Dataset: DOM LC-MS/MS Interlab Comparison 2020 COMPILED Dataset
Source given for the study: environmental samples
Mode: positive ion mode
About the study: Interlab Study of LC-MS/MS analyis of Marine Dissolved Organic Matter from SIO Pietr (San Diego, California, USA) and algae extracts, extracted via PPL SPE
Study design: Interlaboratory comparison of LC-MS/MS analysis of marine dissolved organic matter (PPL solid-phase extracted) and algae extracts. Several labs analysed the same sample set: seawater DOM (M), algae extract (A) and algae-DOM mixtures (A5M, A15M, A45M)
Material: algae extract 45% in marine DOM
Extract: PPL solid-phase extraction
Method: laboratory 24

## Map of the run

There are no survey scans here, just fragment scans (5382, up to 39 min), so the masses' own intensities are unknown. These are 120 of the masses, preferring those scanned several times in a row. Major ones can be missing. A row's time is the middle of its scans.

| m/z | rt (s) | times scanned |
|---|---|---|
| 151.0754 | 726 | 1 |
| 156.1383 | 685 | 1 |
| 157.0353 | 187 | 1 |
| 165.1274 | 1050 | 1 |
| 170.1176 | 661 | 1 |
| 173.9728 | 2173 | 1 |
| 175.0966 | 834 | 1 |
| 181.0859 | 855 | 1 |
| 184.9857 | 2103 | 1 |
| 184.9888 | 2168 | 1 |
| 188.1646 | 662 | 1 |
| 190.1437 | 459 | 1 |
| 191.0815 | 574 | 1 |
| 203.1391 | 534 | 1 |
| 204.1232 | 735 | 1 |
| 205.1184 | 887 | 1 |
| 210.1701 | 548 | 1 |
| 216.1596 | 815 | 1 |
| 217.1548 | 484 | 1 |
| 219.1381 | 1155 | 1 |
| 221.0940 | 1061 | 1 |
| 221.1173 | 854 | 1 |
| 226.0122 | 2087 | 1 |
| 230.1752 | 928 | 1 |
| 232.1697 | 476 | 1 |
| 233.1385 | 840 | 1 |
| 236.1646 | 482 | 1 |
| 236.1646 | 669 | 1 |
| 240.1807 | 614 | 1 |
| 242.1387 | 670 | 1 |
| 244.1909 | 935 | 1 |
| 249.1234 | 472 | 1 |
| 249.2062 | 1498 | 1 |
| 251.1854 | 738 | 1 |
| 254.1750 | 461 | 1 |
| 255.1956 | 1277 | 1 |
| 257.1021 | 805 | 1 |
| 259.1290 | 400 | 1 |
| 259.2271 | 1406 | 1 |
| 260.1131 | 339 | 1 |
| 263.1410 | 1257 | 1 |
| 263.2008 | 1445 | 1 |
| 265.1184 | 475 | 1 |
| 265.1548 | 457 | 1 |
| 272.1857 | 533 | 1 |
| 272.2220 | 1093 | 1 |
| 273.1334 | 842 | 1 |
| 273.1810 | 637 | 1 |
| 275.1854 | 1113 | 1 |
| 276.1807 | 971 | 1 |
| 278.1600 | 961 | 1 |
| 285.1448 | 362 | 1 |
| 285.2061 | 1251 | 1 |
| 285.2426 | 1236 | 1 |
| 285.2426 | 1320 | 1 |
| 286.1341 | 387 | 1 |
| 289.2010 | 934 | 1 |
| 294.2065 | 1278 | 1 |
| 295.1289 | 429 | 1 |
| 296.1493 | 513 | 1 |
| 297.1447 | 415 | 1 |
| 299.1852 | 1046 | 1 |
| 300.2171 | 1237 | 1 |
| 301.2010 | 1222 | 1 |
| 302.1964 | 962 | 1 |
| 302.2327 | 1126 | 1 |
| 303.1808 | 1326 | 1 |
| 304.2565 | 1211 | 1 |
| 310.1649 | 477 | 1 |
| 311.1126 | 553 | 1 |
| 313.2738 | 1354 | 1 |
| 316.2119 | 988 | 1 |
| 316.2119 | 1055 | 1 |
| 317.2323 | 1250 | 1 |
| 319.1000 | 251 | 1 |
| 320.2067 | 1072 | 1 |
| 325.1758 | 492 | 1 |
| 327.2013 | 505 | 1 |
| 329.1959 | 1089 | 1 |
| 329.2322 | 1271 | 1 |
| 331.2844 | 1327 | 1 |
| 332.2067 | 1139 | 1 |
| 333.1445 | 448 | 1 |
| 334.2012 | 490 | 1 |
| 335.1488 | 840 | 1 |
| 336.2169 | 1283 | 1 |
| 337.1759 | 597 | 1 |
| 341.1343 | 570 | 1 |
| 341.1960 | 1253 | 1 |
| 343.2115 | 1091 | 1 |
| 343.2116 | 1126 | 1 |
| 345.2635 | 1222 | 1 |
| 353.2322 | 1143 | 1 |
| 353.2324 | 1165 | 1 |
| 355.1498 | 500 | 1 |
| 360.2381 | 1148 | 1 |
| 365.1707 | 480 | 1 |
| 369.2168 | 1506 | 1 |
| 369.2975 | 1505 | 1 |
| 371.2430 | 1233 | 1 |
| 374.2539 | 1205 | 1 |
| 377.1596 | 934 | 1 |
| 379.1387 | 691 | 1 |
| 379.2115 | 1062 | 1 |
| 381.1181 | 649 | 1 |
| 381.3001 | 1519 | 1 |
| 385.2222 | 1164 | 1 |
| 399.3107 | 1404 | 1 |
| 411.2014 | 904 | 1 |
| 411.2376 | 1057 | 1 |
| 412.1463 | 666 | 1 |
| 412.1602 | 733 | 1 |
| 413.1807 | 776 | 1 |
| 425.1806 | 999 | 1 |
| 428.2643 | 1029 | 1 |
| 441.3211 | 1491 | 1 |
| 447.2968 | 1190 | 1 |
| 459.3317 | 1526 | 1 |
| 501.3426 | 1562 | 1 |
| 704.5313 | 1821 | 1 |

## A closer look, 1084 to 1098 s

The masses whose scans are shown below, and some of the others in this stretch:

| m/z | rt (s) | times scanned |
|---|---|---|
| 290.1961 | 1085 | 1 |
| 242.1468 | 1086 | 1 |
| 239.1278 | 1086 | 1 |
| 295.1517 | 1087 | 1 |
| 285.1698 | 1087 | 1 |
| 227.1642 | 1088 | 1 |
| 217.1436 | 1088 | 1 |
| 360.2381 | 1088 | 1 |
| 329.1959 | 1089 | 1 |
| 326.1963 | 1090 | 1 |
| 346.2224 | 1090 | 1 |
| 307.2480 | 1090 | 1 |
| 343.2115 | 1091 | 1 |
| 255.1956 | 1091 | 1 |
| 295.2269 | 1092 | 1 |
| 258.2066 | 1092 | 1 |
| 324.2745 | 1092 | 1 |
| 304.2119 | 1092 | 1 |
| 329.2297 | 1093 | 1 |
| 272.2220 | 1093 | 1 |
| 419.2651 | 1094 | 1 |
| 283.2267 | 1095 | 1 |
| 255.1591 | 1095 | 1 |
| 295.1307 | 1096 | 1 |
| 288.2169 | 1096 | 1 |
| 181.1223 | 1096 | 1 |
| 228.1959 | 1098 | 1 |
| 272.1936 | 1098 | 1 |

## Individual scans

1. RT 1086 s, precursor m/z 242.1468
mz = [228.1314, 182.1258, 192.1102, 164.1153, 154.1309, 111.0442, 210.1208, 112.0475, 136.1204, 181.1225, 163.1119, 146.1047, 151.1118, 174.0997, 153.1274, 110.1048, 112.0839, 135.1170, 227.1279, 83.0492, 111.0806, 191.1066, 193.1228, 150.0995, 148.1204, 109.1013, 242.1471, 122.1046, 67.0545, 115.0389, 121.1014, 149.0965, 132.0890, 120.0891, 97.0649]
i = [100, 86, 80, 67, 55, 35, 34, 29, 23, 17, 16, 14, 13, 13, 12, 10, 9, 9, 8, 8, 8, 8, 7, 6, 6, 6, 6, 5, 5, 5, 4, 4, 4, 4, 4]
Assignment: Ion formula probably C13H21O4+. The selected precursor is its M+1 isotope peak.

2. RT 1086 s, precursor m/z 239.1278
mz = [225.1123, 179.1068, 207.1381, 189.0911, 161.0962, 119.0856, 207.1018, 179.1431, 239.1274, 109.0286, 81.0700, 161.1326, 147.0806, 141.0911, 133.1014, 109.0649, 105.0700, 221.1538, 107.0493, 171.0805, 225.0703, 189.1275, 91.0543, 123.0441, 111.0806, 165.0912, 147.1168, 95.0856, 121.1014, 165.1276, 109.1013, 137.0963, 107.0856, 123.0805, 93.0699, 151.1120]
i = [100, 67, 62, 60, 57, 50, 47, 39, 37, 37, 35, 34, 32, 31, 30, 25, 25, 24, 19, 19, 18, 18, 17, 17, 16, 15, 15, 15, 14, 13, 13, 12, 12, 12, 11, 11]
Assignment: Likely formula C13H18O4 ([M+H]+, ion C13H19O4+). Estimated probability 0.71.
Peak formulas, by exact mass: 239.1274: C13H19O4+ precursor; 225.1123: C12H17O4+ (loss of CH2); 207.1018: C12H15O3+ (loss of CH4O); 189.0911: C12H13O2+; 179.1068: C11H15O2+ (loss of C2H4O2); 171.0805: C12H11O+; 165.1276: C11H17O+ (loss of C2H2O3); 165.0912: C10H13O2+ (loss of C3H6O2); 161.1326: C12H17+ (loss of CH2O4); 161.0962: C11H13O+ (loss of C2H6O3); 151.1120: C10H15O+ (loss of C3H4O3); 147.1168: C11H15+ (loss of C2H4O4); 147.0806: C10H11O+ (loss of C3H8O3); 141.0911: C8H13O2+ (loss of C5H6O2); 137.0963: C9H13O+; 133.1014: C10H13+; 123.0805: C8H11O+; 123.0441: C7H7O2+; 121.1014: C9H13+; 119.0856: C9H11+; 111.0806: C7H11O+; 109.1013: C8H13+; 109.0649: C7H9O+; 109.0286: C6H5O2+; 107.0856: C8H11+; 107.0493: C7H7O+; 105.0700: C8H9+; 95.0856: C7H11+; 93.0699: C7H9+; 91.0543: C7H7+; 81.0700: C6H9+

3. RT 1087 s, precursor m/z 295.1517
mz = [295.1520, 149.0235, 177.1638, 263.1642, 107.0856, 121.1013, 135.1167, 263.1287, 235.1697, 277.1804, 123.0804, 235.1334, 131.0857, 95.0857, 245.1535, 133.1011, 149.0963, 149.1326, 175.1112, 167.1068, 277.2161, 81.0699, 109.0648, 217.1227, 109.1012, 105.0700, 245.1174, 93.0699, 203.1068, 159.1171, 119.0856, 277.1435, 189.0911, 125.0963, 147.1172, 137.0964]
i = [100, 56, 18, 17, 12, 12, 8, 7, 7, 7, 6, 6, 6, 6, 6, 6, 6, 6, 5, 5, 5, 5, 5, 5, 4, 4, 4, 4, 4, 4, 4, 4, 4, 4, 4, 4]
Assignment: The ion is C14H24NaO5+. Another ion of the same compound would help confirm this.

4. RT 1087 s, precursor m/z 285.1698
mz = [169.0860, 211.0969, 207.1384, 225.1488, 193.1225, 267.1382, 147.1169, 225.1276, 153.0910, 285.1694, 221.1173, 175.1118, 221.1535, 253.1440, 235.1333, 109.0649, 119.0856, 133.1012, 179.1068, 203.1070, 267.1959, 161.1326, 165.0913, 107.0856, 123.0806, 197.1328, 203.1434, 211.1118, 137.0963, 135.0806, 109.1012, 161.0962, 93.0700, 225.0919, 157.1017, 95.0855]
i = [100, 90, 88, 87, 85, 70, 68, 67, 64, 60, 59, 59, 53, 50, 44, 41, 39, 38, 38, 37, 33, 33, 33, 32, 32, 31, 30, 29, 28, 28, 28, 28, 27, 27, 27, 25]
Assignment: Likely formula C15H24O5 ([M+H]+, ion C15H25O5+). Estimated probability 0.80.
Peak formulas, by exact mass: 285.1694: C15H25O5+ precursor; 253.1440: C14H21O4+ (loss of CH4O); 235.1333: C14H19O3+; 225.1488: C13H21O3+ (loss of C2H4O2); 221.1535: C14H21O2+ (loss of CH2O2 + H2O); 221.1173: C13H17O3+; 211.0969: C11H15O4+ (loss of C4H10O); 207.1384: C13H19O2+ (loss of C2H6O3); 203.1434: C14H19O+; 203.1070: C13H15O2+; 193.1225: C12H17O2+ (loss of C3H8O3); 179.1068: C11H15O2+; 175.1118: C12H15O+; 169.0860: C9H13O3+; 165.0913: C10H13O2+; 161.1326: C12H17+; 157.1017: C12H13+; 153.0910: C9H13O2+; 147.1169: C11H15+; 137.0963: C9H13O+; 135.0806: C9H11O+; 133.1012: C10H13+; 123.0806: C8H11O+; 119.0856: C9H11+; 109.1012: C8H13+; 109.0649: C7H9O+; 107.0856: C8H11+; 95.0855: C7H11+; 93.0700: C7H9+

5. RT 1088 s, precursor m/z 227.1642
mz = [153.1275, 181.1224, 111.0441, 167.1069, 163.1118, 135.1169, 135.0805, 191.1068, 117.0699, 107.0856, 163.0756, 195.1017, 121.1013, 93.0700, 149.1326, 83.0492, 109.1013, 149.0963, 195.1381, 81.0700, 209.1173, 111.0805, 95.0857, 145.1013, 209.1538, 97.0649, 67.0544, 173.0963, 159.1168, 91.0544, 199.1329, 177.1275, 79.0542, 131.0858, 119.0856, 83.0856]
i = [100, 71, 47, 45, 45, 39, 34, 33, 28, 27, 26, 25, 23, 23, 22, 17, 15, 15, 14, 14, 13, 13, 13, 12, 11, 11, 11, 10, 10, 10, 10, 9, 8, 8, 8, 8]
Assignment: Likely formula C13H22O3 ([M+H]+, ion C13H23O3+). Estimated probability 0.79.
Peak formulas, by exact mass: 209.1538: C13H21O2+ (loss of H2O); 199.1329: C11H19O3+ (loss of C2H4); 195.1381: C12H19O2+ (loss of CH4O); 181.1224: C11H17O2+ (loss of C2H6O); 177.1275: C12H17O+; 167.1069: C10H15O2+ (loss of C3H8O); 163.1118: C11H15O+; 159.1168: C12H15+; 153.1275: C10H17O+ (loss of C3H6O2); 149.1326: C11H17+ (loss of C2H6O3); 149.0963: C10H13O+; 145.1013: C11H13+; 135.1169: C10H15+ (loss of C3H8O3); 131.0858: C10H11+; 121.1013: C9H13+; 119.0856: C9H11+; 117.0699: C9H9+; 111.0805: C7H11O+; 111.0441: C6H7O2+; 109.1013: C8H13+; 107.0856: C8H11+; 97.0649: C6H9O+; 95.0857: C7H11+; 93.0700: C7H9+; 91.0544: C7H7+; 83.0856: C6H11+; 83.0492: C5H7O+; 81.0700: C6H9+; 79.0542: C6H7+; 67.0544: C5H7+

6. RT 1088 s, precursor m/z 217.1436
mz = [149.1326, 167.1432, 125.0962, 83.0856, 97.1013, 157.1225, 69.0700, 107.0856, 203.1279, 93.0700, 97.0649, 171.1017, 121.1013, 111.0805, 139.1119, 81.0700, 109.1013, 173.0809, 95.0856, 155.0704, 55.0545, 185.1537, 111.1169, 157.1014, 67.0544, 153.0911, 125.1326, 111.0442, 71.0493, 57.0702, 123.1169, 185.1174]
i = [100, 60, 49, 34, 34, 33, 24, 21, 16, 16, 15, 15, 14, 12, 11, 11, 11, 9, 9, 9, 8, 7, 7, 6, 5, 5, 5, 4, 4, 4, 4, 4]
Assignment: Likely formula C11H20O4 ([M+H]+, ion C11H21O4+). Estimated probability 0.81.
Peak formulas, by exact mass: 203.1279: C10H19O4+ (loss of CH2); 185.1174: C10H17O3+ (loss of CH4O); 173.0809: C8H13O4+ (loss of C3H8); 171.1017: C9H15O3+ (loss of C2H6O); 157.1225: C9H17O2+ (loss of C2H4O2); 155.0704: C8H11O3+; 153.0911: C9H13O2+; 139.1119: C9H15O+ (loss of C2H6O3); 125.1326: C9H17+ (loss of C2H4O4); 125.0962: C8H13O+ (loss of C3H8O3); 123.1169: C9H15+ (loss of C2H6O4); 121.1013: C9H13+; 111.1169: C8H15+; 111.0805: C7H11O+; 111.0442: C6H7O2+; 109.1013: C8H13+; 107.0856: C8H11+; 97.1013: C7H13+; 97.0649: C6H9O+; 95.0856: C7H11+; 93.0700: C7H9+; 83.0856: C6H11+; 81.0700: C6H9+; 71.0493: C4H7O+; 69.0700: C5H9+; 67.0544: C5H7+; 57.0702: C4H9+; 55.0545: C4H7+

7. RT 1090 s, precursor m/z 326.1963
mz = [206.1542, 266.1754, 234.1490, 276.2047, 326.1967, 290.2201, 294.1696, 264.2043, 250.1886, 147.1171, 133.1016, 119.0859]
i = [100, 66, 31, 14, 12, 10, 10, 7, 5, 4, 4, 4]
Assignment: Likely formula C17H27NO5 ([M+H]+, ion C17H28NO5+). Estimated probability 0.87.
Peak formulas, by exact mass: 326.1967: C17H28NO5+ precursor; 294.1696: C16H24NO4+ (loss of CH4O); 266.1754: C15H24NO3+ (loss of C2H4O2); 234.1490: C14H20NO2+ (loss of C3H8O3); 206.1542: C13H20NO+; 147.1171: C11H15+; 133.1016: C10H13+; 119.0859: C9H11+

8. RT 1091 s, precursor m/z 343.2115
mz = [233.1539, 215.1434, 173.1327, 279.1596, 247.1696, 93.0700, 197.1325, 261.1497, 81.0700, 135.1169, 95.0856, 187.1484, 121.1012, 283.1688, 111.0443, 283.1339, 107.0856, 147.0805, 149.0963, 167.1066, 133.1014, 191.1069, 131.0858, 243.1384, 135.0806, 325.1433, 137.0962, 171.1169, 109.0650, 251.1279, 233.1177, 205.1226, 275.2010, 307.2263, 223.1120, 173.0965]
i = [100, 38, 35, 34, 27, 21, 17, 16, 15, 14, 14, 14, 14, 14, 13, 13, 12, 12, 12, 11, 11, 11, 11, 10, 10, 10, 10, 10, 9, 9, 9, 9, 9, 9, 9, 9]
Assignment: Likely formula C18H30O6 ([M+H]+, ion C18H31O6+). Estimated probability 0.86.
Peak formulas, by exact mass: 279.1596: C16H23O4+; 261.1497: C16H21O3+; 247.1696: C16H23O2+; 243.1384: C16H19O2+; 233.1539: C15H21O2+; 215.1434: C15H19O+; 197.1325: C15H17+; 187.1484: C14H19+; 173.1327: C13H17+; 173.0965: C12H13O+; 171.1169: C13H15+; 167.1066: C10H15O2+; 149.0963: C10H13O+; 147.0805: C10H11O+; 137.0962: C9H13O+; 135.1169: C10H15+; 135.0806: C9H11O+; 133.1014: C10H13+; 131.0858: C10H11+; 121.1012: C9H13+; 111.0443: C6H7O2+; 109.0650: C7H9O+; 107.0856: C8H11+; 95.0856: C7H11+; 93.0700: C7H9+; 81.0700: C6H9+

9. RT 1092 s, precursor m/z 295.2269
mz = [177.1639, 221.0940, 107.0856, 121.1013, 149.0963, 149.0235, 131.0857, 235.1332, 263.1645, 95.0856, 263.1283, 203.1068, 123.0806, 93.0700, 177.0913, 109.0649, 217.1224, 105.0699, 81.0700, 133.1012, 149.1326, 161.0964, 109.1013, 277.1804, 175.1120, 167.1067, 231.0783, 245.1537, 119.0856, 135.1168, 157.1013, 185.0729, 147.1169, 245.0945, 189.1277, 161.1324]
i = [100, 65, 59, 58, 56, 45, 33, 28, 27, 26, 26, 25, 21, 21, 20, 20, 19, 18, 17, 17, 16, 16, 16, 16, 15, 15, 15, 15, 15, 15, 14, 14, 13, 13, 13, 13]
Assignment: Likely formula C18H30O3 ([M+H]+, ion C18H31O3+). Estimated probability 0.80.
Peak formulas, by exact mass: 177.1639: C13H21+; 167.1067: C10H15O2+; 161.1324: C12H17+; 161.0964: C11H13O+; 157.1013: C12H13+; 149.1326: C11H17+; 149.0963: C10H13O+; 147.1169: C11H15+; 135.1168: C10H15+; 133.1012: C10H13+; 131.0857: C10H11+; 123.0806: C8H11O+; 121.1013: C9H13+; 119.0856: C9H11+; 109.1013: C8H13+; 109.0649: C7H9O+; 107.0856: C8H11+; 105.0699: C8H9+; 95.0856: C7H11+; 93.0700: C7H9+; 81.0700: C6H9+

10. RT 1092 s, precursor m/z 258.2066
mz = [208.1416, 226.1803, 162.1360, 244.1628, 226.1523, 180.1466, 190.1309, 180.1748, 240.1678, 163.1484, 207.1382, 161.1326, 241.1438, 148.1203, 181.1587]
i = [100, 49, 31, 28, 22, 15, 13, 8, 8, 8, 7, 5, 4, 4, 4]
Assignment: The ion is C14H28NO3+. Another ion of the same compound would help confirm this. Much of the strong signal is not assigned to this ion.

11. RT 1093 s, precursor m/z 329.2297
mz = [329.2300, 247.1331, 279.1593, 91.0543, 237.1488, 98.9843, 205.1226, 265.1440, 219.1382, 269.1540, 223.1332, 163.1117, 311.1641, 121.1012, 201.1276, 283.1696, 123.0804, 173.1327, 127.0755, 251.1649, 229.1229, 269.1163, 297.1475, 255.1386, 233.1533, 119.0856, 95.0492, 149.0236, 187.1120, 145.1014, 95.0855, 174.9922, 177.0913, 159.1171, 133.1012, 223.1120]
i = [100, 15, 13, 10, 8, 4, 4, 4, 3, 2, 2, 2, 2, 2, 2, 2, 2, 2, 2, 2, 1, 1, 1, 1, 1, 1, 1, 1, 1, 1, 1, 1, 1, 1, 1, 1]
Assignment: The ion is C16H34NaO5+. Another ion of the same compound would help confirm this.

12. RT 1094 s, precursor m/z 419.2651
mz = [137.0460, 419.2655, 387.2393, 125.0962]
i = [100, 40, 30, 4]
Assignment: Likely formula C22H34N4O4 ([M+H]+, ion C22H35N4O4+). Estimated probability 0.86.
Peak formulas, by exact mass: 419.2655: C22H35N4O4+ precursor; 387.2393: C21H31N4O3+ (loss of CH4O); 137.0460: C5H5N4O+; 125.0962: C8H13O+

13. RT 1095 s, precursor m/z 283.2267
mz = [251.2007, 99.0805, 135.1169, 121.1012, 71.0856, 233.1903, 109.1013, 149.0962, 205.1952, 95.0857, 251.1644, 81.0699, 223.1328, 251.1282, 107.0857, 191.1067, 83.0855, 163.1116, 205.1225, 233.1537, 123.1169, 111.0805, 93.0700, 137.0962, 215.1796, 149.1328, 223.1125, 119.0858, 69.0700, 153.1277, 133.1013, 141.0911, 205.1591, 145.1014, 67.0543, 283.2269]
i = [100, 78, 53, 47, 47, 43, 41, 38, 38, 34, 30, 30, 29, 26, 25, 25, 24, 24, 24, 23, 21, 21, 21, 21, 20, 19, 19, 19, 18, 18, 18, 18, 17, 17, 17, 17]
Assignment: Likely formula C17H30O3 ([M+H]+, ion C17H31O3+). Estimated probability 0.88.
Peak formulas, by exact mass: 283.2269: C17H31O3+ precursor; 251.2007: C16H27O2+ (loss of CH4O); 233.1903: C16H25O+; 215.1796: C16H23+; 205.1952: C15H25+ (loss of C2H6O3); 205.1591: C14H21O+; 153.1277: C10H17O+; 149.1328: C11H17+; 149.0962: C10H13O+; 145.1014: C11H13+; 141.0911: C8H13O2+; 137.0962: C9H13O+; 135.1169: C10H15+; 133.1013: C10H13+; 123.1169: C9H15+; 121.1012: C9H13+; 119.0858: C9H11+; 111.0805: C7H11O+; 109.1013: C8H13+; 107.0857: C8H11+; 99.0805: C6H11O+; 95.0857: C7H11+; 93.0700: C7H9+; 83.0855: C6H11+; 81.0699: C6H9+; 71.0856: C5H11+; 69.0700: C5H9+; 67.0543: C5H7+

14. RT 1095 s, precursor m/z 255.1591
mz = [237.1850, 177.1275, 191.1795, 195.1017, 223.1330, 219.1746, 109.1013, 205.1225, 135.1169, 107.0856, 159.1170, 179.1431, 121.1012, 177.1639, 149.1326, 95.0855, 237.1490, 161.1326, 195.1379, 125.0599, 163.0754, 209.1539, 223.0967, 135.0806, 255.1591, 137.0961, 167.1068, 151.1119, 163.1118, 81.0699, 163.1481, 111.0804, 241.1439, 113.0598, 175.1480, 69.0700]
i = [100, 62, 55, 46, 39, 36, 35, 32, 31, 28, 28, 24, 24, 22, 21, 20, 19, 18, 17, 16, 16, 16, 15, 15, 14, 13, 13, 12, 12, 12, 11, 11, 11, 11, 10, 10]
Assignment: Likely formula C14H22O4 ([M+H]+, ion C14H23O4+). Estimated probability 0.71.
Peak formulas, by exact mass: 255.1591: C14H23O4+ precursor; 241.1439: C13H21O4+ (loss of CH2); 237.1490: C14H21O3+ (loss of H2O); 223.1330: C13H19O3+ (loss of CH4O); 209.1539: C13H21O2+ (loss of CH2O2); 205.1225: C13H17O2+; 195.1379: C12H19O2+ (loss of C2H4O2); 195.1017: C11H15O3+ (loss of C3H8O); 179.1431: C12H19O+ (loss of C2H4O3); 177.1639: C13H21+ (loss of CH2O4); 177.1275: C12H17O+ (loss of C2H6O3); 175.1480: C13H19+ (loss of CH4O4); 167.1068: C10H15O2+ (loss of C4H8O2); 163.1481: C12H19+ (loss of C2H4O4); 163.1118: C11H15O+ (loss of C3H8O3); 161.1326: C12H17+ (loss of C2H6O4); 159.1170: C12H15+; 151.1119: C10H15O+; 149.1326: C11H17+; 137.0961: C9H13O+; 135.1169: C10H15+; 135.0806: C9H11O+; 125.0599: C7H9O2+; 121.1012: C9H13+; 113.0598: C6H9O2+; 111.0804: C7H11O+; 109.1013: C8H13+; 107.0856: C8H11+; 95.0855: C7H11+; 81.0699: C6H9+; 69.0700: C5H9+

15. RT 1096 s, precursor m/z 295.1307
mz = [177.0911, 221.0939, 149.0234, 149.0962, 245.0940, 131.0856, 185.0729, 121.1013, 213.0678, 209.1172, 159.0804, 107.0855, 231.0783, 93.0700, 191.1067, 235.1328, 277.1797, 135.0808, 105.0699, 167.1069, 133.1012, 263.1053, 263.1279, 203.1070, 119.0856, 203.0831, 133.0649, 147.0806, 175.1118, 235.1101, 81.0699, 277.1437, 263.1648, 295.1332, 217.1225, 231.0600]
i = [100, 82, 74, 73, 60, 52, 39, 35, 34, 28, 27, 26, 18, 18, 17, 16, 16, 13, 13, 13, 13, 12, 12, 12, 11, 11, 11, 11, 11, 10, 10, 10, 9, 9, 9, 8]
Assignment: Likely formula C14H24O4 ([M+K]+, ion C14H24KO4+). Another ion of the same compound would help confirm this. Estimated probability 0.90.
Peak formulas, by exact mass: 295.1332: C14H24KO4+ precursor; 263.1053: C13H20KO3+ (loss of CH4O); 245.0940: C13H18KO2+; 235.1101: C12H20KO2+ (loss of C2H4O2); 231.0783: C12H16KO2+; 221.0939: C11H18KO2+ (loss of C3H6O2); 213.0678: C12H14KO+; 209.1172: C12H17O3+; 203.0831: C11H16KO+ (loss of C3H8O3); 191.1067: C12H15O2+; 185.0729: C11H14K+; 177.0911: C11H13O2+; 175.1118: C12H15O+; 167.1069: C10H15O2+; 159.0804: C11H11O+; 149.0962: C10H13O+; 147.0806: C10H11O+; 135.0808: C9H11O+; 133.1012: C10H13+; 133.0649: C9H9O+; 131.0856: C10H11+; 121.1013: C9H13+; 119.0856: C9H11+; 107.0855: C8H11+; 105.0699: C8H9+; 93.0700: C7H9+; 81.0699: C6H9+

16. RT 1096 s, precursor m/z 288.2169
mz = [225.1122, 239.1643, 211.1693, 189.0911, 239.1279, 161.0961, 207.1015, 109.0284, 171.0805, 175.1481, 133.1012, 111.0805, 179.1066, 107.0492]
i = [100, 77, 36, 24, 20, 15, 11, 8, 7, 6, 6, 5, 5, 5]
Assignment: Likely formula C15H26O4 ([M+NH4]+, ion C15H30NO4+). Much of the strong signal is not assigned to this ion.

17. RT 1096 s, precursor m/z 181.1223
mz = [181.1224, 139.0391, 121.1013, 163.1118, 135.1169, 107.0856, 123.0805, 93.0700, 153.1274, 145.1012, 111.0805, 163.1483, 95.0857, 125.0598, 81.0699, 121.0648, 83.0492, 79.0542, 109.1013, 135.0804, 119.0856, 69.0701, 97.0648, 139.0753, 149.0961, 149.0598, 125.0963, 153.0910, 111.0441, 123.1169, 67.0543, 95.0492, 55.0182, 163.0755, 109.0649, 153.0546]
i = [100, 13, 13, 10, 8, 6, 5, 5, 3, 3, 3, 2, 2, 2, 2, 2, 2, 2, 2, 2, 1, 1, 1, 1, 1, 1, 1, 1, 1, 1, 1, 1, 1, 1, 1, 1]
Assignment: Likely formula C11H16O2 ([M+H]+, ion C11H17O2+). Estimated probability 0.73.
Peak formulas, by exact mass: 181.1224: C11H17O2+ precursor; 163.1118: C11H15O+ (loss of H2O); 153.1274: C10H17O+ (loss of CO); 153.0910: C9H13O2+ (loss of C2H4); 149.0961: C10H13O+ (loss of CH4O); 145.1012: C11H13+ (loss of 2 H2O); 139.0753: C8H11O2+ (loss of C3H6); 135.1169: C10H15+ (loss of CH2O2); 135.0804: C9H11O+ (loss of C2H6O); 125.0963: C8H13O+ (loss of C3H4O); 125.0598: C7H9O2+ (loss of C4H8); 123.1169: C9H15+ (loss of C2H2O2); 123.0805: C8H11O+ (loss of C3H6O); 121.1013: C9H13+ (loss of C2H4O2); 121.0648: C8H9O+ (loss of C3H8O); 119.0856: C9H11+ (loss of C2H6O2); 111.0805: C7H11O+ (loss of C4H6O); 111.0441: C6H7O2+ (loss of C5H10); 109.1013: C8H13+ (loss of C3H4O2); 109.0649: C7H9O+ (loss of C4H8O); 107.0856: C8H11+ (loss of C3H6O2); 97.0648: C6H9O+ (loss of C5H8O); 95.0857: C7H11+ (loss of C4H6O2); 95.0492: C6H7O+ (loss of C5H10O); 93.0700: C7H9+ (loss of C4H8O2); 83.0492: C5H7O+ (loss of C6H10O); 81.0699: C6H9+; 79.0542: C6H7+; 69.0701: C5H9+; 67.0543: C5H7+; 55.0182: C3H3O+

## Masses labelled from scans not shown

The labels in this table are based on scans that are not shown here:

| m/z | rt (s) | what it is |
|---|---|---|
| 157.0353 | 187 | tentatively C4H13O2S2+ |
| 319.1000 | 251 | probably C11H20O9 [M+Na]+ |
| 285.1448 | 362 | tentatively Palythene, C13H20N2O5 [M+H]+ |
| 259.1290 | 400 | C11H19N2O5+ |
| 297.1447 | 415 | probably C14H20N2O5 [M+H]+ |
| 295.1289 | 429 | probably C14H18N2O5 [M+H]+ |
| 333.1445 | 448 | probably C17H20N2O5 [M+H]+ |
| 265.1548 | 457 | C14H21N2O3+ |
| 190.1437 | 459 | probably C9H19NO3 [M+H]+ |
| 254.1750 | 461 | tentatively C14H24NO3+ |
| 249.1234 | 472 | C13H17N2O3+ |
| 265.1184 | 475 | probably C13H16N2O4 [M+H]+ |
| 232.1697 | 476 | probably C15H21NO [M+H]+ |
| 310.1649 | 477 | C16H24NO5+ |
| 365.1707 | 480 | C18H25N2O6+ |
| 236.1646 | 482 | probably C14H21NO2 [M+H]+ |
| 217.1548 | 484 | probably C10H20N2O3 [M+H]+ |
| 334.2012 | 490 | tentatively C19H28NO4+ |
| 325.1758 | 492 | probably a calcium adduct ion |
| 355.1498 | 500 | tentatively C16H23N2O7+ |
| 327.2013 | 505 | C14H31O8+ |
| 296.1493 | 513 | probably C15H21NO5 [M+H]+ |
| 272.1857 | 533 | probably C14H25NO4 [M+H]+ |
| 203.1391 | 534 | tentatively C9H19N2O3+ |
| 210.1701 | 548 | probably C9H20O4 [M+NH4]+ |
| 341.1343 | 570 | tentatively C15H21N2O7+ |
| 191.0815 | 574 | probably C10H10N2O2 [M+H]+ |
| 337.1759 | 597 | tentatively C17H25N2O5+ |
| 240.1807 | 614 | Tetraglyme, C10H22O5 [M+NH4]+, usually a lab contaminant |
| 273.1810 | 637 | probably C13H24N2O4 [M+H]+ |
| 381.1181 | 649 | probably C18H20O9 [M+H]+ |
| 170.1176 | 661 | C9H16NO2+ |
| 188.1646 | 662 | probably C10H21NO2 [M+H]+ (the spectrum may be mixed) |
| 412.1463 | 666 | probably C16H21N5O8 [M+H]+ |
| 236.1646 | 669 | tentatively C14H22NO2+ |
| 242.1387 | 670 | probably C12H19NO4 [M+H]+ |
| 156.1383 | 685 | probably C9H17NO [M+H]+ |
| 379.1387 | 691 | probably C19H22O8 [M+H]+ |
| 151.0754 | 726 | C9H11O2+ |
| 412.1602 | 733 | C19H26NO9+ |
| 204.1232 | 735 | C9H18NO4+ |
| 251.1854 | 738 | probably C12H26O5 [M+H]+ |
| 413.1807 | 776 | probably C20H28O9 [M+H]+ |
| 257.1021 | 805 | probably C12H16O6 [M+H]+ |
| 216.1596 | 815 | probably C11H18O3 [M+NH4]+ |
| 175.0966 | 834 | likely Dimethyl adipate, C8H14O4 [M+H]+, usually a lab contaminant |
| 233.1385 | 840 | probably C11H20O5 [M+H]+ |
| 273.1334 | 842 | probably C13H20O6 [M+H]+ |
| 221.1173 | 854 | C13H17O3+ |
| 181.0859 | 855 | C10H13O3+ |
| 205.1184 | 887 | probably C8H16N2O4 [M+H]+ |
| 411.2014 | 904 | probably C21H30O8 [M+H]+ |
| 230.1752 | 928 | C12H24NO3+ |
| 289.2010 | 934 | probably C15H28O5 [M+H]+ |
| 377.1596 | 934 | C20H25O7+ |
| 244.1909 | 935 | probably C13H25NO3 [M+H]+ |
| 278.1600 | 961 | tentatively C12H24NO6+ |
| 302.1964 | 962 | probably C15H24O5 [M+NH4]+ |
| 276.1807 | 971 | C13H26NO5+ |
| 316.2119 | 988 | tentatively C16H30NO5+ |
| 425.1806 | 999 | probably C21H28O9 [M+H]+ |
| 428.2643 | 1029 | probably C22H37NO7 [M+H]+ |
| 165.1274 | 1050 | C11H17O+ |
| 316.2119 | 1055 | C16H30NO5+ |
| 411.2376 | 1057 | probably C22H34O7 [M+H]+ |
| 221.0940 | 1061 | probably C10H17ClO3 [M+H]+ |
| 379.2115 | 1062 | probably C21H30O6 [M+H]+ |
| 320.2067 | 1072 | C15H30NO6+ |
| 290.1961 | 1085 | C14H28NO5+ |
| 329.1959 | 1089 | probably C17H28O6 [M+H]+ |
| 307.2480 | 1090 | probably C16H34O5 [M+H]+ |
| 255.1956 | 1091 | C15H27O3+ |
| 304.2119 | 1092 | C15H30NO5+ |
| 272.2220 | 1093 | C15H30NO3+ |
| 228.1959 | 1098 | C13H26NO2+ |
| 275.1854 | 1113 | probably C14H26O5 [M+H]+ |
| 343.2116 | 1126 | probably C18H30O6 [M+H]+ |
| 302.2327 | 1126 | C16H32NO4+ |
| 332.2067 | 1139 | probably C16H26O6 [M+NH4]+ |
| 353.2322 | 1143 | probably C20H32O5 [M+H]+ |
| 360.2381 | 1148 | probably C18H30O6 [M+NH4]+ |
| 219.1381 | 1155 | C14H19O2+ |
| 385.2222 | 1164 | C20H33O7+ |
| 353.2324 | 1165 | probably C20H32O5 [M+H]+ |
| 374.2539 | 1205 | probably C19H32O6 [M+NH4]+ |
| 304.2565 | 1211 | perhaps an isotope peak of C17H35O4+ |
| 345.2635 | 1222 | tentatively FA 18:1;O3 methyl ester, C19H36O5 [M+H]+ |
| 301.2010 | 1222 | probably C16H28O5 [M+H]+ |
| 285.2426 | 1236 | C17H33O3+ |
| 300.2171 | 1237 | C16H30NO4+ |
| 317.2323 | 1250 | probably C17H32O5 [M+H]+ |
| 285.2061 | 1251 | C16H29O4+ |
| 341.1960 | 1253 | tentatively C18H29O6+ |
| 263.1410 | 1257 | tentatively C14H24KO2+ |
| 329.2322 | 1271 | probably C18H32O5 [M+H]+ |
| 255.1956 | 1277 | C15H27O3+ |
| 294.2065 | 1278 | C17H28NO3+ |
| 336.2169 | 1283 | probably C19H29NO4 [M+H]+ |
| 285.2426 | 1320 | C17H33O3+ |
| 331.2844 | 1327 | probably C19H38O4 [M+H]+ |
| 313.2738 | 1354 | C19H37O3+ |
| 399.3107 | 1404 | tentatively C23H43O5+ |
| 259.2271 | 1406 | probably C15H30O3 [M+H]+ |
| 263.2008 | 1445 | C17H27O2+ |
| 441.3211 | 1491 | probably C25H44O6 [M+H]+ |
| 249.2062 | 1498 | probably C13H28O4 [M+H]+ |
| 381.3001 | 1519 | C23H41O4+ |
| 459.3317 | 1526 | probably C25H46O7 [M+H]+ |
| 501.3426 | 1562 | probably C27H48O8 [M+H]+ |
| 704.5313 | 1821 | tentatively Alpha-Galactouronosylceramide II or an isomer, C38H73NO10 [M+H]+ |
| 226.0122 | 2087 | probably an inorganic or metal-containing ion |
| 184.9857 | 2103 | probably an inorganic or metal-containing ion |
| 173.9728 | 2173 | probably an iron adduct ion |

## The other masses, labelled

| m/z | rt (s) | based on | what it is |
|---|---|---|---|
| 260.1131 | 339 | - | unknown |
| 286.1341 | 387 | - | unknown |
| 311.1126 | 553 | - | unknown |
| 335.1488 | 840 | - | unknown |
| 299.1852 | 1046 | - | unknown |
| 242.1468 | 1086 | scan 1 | perhaps an isotope peak of C13H21O4+ |
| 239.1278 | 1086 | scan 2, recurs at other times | probably C13H18O4 [M+H]+ (perhaps background, or a peak's tail) |
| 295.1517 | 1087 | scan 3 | probably C14H24NaO5+ |
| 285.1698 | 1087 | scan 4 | probably C15H24O5 [M+H]+ |
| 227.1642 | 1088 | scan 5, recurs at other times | probably C13H22O3 [M+H]+ (perhaps background, or a peak's tail) |
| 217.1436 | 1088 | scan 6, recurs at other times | probably C11H20O4 [M+H]+ (perhaps background, or a peak's tail) |
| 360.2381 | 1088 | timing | probably [M+NH4]+ of the molecule that gives 343.2115 (C18H30O6) |
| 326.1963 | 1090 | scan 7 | probably C17H27NO5 [M+H]+ |
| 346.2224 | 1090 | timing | probably [M+NH4]+ of the molecule that gives 329.1959 (C17H28O6) |
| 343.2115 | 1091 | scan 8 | probably C18H30O6 [M+H]+ |
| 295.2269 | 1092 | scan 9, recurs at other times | probably C18H30O3 [M+H]+ (perhaps background, or a peak's tail) |
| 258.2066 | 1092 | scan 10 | probably C14H28NO3+ (the spectrum may be mixed) |
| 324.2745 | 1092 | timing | probably [M+NH4]+ of the molecule that gives 307.2480 (C16H34O5) |
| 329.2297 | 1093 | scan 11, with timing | probably [M+Na]+ of the molecule that gives 307.2480 (C16H34O5) |
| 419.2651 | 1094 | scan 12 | probably C22H34N4O4 [M+H]+ |
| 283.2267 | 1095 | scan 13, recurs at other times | probably C17H30O3 [M+H]+ (perhaps background, or a peak's tail) |
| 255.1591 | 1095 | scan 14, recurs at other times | probably C14H22O4 [M+H]+ (perhaps background, or a peak's tail) |
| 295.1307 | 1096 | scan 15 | probably C14H24O4 [M+K]+ |
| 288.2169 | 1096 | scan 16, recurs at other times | probably C15H26O4 [M+NH4]+ (the spectrum may be mixed) (perhaps background, or a peak's tail) |
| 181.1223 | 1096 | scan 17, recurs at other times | probably C11H16O2 [M+H]+ (perhaps background, or a peak's tail) |
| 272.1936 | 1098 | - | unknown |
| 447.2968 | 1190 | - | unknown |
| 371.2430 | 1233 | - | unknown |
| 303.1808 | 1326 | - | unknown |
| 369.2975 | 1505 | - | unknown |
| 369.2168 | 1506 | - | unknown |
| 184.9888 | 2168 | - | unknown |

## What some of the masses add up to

- At 1089 s, 2 masses probably come from one molecule, C17H28O6: 329.1959 [M+H]+ and 346.2224 [M+NH4]+.
- At 1090 s, 3 masses probably come from one molecule, C16H34O5: 307.2480 [M+H]+, 329.2297 [M+Na]+ and 324.2745 [M+NH4]+.
- At 1091 s, 2 masses probably come from one molecule, C18H30O6: 343.2115 [M+H]+ and 360.2381 [M+NH4]+.